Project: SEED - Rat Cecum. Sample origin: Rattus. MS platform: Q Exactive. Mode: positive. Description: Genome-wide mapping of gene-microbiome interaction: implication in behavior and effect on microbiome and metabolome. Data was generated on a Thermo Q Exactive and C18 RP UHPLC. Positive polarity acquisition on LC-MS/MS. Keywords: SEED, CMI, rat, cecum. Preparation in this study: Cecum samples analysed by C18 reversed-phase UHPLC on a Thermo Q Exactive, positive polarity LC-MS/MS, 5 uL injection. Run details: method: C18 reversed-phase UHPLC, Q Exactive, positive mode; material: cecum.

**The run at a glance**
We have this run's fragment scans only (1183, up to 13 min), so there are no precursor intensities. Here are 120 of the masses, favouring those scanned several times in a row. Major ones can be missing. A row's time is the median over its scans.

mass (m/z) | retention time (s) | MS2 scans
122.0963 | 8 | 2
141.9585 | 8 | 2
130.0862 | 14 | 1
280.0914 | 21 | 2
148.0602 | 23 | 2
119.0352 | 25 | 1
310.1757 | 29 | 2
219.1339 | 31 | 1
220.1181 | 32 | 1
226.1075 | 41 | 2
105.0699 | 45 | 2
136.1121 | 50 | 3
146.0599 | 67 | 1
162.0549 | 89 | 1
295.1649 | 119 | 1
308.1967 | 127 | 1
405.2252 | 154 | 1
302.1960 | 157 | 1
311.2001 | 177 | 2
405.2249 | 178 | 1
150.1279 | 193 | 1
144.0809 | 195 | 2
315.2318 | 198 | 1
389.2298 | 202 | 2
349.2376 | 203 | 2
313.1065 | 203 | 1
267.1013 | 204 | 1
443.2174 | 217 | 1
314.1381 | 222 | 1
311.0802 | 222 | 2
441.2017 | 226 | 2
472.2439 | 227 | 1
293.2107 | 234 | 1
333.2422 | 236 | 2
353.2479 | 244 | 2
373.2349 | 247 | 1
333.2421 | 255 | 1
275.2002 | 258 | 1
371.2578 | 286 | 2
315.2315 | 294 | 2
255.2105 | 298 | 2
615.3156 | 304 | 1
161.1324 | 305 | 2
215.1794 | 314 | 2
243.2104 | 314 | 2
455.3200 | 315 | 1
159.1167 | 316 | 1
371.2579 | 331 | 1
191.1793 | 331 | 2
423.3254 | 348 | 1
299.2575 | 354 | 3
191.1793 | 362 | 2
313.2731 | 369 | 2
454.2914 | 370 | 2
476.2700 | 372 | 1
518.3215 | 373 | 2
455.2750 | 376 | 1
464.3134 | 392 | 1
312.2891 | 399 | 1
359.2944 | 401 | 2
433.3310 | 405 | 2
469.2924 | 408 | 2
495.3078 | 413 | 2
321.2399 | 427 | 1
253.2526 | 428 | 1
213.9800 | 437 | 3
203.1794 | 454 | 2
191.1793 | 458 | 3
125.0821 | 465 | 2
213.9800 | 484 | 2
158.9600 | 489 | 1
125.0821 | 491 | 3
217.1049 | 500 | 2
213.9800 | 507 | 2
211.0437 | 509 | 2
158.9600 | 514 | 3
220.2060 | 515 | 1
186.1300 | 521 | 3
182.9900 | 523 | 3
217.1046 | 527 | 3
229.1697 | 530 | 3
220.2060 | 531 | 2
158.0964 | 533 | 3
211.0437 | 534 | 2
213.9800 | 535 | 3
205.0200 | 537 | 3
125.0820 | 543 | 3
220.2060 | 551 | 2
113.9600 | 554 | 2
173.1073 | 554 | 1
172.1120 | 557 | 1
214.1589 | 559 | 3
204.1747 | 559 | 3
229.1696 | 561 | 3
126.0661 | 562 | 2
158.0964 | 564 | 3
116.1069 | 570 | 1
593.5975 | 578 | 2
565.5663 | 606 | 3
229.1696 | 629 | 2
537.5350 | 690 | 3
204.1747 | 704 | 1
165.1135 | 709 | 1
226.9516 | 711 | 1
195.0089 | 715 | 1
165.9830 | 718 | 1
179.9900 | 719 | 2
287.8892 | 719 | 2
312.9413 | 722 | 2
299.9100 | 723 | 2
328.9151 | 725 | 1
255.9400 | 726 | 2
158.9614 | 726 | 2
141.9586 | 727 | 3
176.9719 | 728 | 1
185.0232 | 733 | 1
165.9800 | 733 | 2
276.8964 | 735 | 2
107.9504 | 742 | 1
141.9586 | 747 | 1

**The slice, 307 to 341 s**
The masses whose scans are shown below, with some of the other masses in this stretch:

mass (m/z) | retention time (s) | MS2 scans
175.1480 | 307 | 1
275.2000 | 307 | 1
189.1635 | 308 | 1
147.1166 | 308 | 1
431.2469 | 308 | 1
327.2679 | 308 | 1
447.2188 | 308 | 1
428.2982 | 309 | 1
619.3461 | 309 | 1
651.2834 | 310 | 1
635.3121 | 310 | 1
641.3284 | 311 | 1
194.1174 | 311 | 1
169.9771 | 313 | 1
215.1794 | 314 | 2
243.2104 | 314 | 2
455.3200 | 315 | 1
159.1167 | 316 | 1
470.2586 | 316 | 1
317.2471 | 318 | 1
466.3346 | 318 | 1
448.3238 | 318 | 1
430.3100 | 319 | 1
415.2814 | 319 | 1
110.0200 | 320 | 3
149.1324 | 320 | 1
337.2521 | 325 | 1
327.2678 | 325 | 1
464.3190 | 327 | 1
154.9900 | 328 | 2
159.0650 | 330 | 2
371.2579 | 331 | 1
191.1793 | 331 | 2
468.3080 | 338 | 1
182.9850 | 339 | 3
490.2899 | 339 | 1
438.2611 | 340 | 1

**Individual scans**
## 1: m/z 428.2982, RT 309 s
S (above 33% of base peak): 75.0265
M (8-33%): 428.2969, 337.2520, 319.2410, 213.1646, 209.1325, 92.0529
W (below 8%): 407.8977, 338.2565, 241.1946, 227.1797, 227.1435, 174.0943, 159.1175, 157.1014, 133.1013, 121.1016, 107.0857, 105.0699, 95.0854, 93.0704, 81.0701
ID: Ion formula probably C27H42NOS+. (p = 0.51).
Peak assignments:
- 75.0265 C3H7S+
- 92.0529 C3H10NS+
- 105.0699 C8H9+
- 107.0857 C8H11+
- 159.1175 C12H15+
- 174.0943 C8H16NOS+
- 209.1325 C16H17+
- 213.1646 C16H21+
- 227.1435 C16H19O+
- 227.1797 C17H23+
- 319.2410 C24H31+
- 337.2520 C24H33O+ (C3H9NS lost)
- 428.2969 C27H42NOS+ (precursor)
Structure candidates for C27H45NO3S [M+H-2H2O]+, most likely first:
- CSCCNC(=O)CCC(C)C1CCC2C3C=CC4CC(O)CCC4(C)C3CC(O)C12C (in silico), p=19%
- something else, p=81%

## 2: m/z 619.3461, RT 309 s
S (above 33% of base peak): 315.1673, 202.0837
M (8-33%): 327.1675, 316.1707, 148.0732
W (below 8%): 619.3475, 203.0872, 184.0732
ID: [M+Na]+ of C33H48N4O6, probably Stercobilinogen, CCC1C(=O)NC(Cc2[nH]c(Cc3[nH]c(CC4NC(=O)C(C)C4CC)c(C)c3CCC(=O)O)c(CCC(=O)O)c2C)C1C. (p = 0.77).
Peak assignments:
- 148.0732 C7H11NNaO+
- 202.0837 C10H13NNaO2+
- 315.1673 C16H24N2NaO3+
- 327.1675 C17H24N2NaO3+
- 619.3475 C33H48N4NaO6+ (precursor)
Structure candidates for C33H48N4O6 [M+Na]+, most likely first:
- Stercobilinogen, CCC1C(=O)NC(Cc2[nH]c(Cc3[nH]c(CC4NC(=O)C(C)C4CC)c(C)c3CCC(=O)O)c(CCC(=O)O)c2C)C1C, p=77%
- something else, p=23%

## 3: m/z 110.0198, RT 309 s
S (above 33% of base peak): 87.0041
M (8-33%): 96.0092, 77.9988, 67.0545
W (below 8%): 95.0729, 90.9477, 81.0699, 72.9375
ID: Likely inorganic or metal-containing ion. This scan alone may not settle the call. (p = 0.90)

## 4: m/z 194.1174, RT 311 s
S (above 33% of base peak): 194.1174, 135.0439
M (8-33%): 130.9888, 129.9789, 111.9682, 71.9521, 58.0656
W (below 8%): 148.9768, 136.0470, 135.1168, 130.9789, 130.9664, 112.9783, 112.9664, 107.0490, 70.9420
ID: Likely formula C11H16NO2 ([M]+, ion C11H16NO2+). (p = 0.81).
Peak assignments:
- 58.0656 C3H8N+
- 107.0490 C7H7O+ (C4H9NO lost)
- 135.0439 C8H7O2+ (C3H9N lost)
- 194.1174 C11H16NO2+ (precursor)
Structure candidates for C11H16NO2 [M]+, most likely first:
- (4-carboxyphenyl)methyl-trimethylazanium, C[N+](C)(C)Cc1ccc(C(=O)O)cc1, p=48%
- (3-carboxyphenyl)methyl-trimethylazanium, C[N+](C)(C)Cc1cccc(C(=O)O)c1, p=3%
- something else, p=49%

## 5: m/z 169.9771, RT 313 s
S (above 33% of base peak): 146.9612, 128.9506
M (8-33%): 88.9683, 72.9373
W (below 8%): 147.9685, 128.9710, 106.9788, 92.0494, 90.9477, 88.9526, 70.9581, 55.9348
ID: Likely inorganic or metal-containing ion. (p = 0.80)

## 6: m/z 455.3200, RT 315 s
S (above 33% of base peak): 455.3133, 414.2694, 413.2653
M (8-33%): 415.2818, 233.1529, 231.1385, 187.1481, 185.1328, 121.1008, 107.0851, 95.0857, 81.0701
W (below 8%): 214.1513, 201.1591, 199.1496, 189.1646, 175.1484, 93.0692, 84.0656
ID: By mass alone: 121.1008 C9H13+, 107.0851 C8H11+, 95.0857 C7H11+, 81.0701 C6H9+. No confident formula. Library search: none.

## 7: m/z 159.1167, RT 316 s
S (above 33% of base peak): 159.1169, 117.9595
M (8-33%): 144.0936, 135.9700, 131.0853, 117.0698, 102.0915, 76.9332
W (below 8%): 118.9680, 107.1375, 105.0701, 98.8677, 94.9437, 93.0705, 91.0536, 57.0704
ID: Ion formula C12H15+; adduct and structure open. This scan alone may not settle the call.

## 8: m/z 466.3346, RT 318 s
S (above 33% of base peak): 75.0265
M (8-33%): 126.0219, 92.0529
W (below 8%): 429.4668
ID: Ion formula probably C27H48NO3S+. (p = 0.73). Class: Steroids and steroid derivatives.
Peak assignments:
- 75.0265 C3H7S+
- 92.0529 C3H10NS+
- 126.0219 C2H8NO3S+
Structure candidates for C27H47NO3S [M+H]+, most likely first:
- CSCCNC(=O)CCC(C)C1CCC2C3CCC4CC(O)CCC4(C)C3CC(O)C12C, p=6%
- CSCCNC(=O)CCC(C)C1CCC2C3C(O)CC4CC(O)CCC4(C)C3CCC12C, p=4%
- something else, p=90%

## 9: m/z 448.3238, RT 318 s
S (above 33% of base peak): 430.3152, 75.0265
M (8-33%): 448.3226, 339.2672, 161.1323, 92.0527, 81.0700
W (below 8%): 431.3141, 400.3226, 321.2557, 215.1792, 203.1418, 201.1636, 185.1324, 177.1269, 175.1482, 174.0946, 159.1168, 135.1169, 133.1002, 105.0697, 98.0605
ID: Ion formula probably C27H46NO2S+. (p = 0.58).
Peak assignments:
- 75.0265 C3H7S+
- 81.0700 C6H9+
- 92.0527 C3H10NS+
- 105.0697 C8H9+
- 135.1169 C10H15+
- 159.1168 C12H15+
- 161.1323 C12H17+
- 174.0946 C8H16NOS+
- 175.1482 C13H19+
- 177.1269 C12H17O+
- 185.1324 C14H17+
- 201.1636 C15H21+
- 215.1792 C16H23+
- 339.2672 C24H35O+
- 448.3226 C27H46NO2S+ (precursor)
Structure candidates for C27H47NO3S [M+H-H2O]+, most likely first:
- CSCCNC(=O)CCC(C)C1CCC2C3C(O)CC4CC(O)CCC4(C)C3CCC12C, p=41%
- CSCCNC(=O)CCC(C)C1CCC2C3CCC4CC(O)CCC4(C)C3CC(O)C12C, p=5%
- something else, p=54%

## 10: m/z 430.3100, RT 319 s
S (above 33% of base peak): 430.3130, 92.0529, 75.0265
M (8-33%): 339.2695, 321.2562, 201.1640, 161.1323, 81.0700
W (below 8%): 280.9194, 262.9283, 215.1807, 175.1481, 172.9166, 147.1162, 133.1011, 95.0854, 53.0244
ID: By mass alone: 161.1323 C12H17+, 147.1162 C11H15+, 133.1011 C10H13+, 95.0854 C7H11+, 81.0700 C6H9+. No confident formula. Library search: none.

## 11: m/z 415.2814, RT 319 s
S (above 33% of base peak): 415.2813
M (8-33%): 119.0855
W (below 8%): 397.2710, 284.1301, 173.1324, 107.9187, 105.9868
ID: Ion formula probably C24H40NaO4+. (p = 0.88).
Peak assignments:
- 119.0855 C9H11+
- 173.1324 C13H17+
- 397.2710 C24H38NaO3+ (H2O lost)
- 415.2813 C24H40NaO4+ (precursor)

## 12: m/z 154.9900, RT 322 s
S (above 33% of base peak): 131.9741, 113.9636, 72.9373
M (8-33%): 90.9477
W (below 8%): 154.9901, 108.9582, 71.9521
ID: Likely inorganic or metal-containing ion. (p = 0.80)

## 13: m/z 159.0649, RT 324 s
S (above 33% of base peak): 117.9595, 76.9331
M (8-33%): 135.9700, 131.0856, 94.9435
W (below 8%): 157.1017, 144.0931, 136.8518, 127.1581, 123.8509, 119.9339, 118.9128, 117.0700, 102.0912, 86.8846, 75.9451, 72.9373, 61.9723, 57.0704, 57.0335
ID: Likely inorganic or metal-containing ion. (p = 0.80)

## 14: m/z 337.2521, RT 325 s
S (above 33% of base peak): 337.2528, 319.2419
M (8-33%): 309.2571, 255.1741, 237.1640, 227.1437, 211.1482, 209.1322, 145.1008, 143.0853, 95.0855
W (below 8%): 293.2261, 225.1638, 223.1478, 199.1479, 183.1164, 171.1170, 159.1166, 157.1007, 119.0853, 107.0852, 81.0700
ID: Ion formula probably C24H33O+. This scan alone may not settle the call. (p = 0.89).
Peak assignments:
- 81.0700 C6H9+
- 95.0855 C7H11+
- 107.0852 C8H11+
- 119.0853 C9H11+
- 143.0853 C11H11+
- 145.1008 C11H13+
- 157.1007 C12H13+
- 159.1166 C12H15+
- 171.1170 C13H15+
- 183.1164 C14H15+
- 199.1479 C15H19+
- 209.1322 C16H17+
- 211.1482 C16H19+
- 223.1478 C17H19+
- 225.1638 C17H21+
- 227.1437 C16H19O+
- 237.1640 C18H21+
- 255.1741 C18H23O+ (C6H10 lost)
- 293.2261 C22H29+ (C2H4O lost)
- 309.2571 C23H33+ (CO lost)
- 319.2419 C24H31+ (H2O lost)
- 337.2528 C24H33O+ (precursor)

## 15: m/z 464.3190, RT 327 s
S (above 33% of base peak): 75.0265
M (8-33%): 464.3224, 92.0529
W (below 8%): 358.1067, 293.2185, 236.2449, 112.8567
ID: Ion formula probably C27H46NO3S+. This scan alone may not settle the call. (p = 0.70).
Peak assignments:
- 75.0265 C3H7S+
- 92.0529 C3H10NS+
- 464.3224 C27H46NO3S+ (precursor)

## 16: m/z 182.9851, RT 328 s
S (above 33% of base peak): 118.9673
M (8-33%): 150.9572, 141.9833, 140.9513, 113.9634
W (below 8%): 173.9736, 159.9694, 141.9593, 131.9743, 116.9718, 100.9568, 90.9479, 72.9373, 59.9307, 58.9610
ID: Likely inorganic or metal-containing ion. (p = 0.80)

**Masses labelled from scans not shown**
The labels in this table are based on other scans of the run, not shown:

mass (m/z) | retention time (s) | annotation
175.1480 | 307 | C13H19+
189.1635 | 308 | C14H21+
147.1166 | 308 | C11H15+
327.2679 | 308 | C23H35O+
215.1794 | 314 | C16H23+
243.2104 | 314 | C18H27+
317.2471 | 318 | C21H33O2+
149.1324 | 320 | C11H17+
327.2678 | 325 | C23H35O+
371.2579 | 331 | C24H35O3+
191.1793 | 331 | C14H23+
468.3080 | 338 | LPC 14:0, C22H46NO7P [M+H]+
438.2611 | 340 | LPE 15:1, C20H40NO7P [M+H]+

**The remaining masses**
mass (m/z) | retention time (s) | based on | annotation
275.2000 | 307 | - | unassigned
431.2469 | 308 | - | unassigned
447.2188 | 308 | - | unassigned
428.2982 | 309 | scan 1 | tentatively C27H42NOS+
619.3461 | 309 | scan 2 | likely Stercobilinogen, C33H48N4O6 [M+Na]+
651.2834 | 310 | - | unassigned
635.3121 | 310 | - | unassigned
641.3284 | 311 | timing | probably [M+2Na-H]+ of the molecule that gives 619.3461 (likely Stercobilinogen)
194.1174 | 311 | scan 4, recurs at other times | probably C11H16NO2 [M]+ (perhaps background, or a peak's tail)
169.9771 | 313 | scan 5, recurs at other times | probably an inorganic or metal-containing ion (perhaps background, or a peak's tail)
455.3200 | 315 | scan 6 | unassigned
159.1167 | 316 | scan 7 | probably C12H15+
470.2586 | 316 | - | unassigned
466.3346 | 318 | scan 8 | tentatively C27H48NO3S+
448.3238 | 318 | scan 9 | tentatively C27H46NO2S+
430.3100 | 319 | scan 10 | unassigned
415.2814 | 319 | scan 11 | tentatively C24H40NaO4+
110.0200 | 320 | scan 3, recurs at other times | probably an inorganic or metal-containing ion (perhaps background, or a peak's tail)
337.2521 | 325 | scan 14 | tentatively C24H33O+
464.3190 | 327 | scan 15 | tentatively C27H46NO3S+
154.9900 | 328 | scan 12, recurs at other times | probably an inorganic or metal-containing ion (perhaps background, or a peak's tail)
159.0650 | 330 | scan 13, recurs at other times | probably an inorganic or metal-containing ion (perhaps background, or a peak's tail)
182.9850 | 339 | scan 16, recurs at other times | probably an inorganic or metal-containing ion (perhaps background, or a peak's tail)
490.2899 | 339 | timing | probably [M+Na]+ of the molecule that gives 468.3080 (LPC 14:0)

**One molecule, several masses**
- At 309 s, 2 masses probably come from one molecule, likely Stercobilinogen (C33H48N4O6): 619.3461 [M+Na]+ and 641.3284 [M+2Na-H]+.
- At 338 s, 2 masses probably come from one molecule, LPC 14:0 (C22H46NO7P): 468.3080 [M+H]+ and 490.2899 [M+Na]+.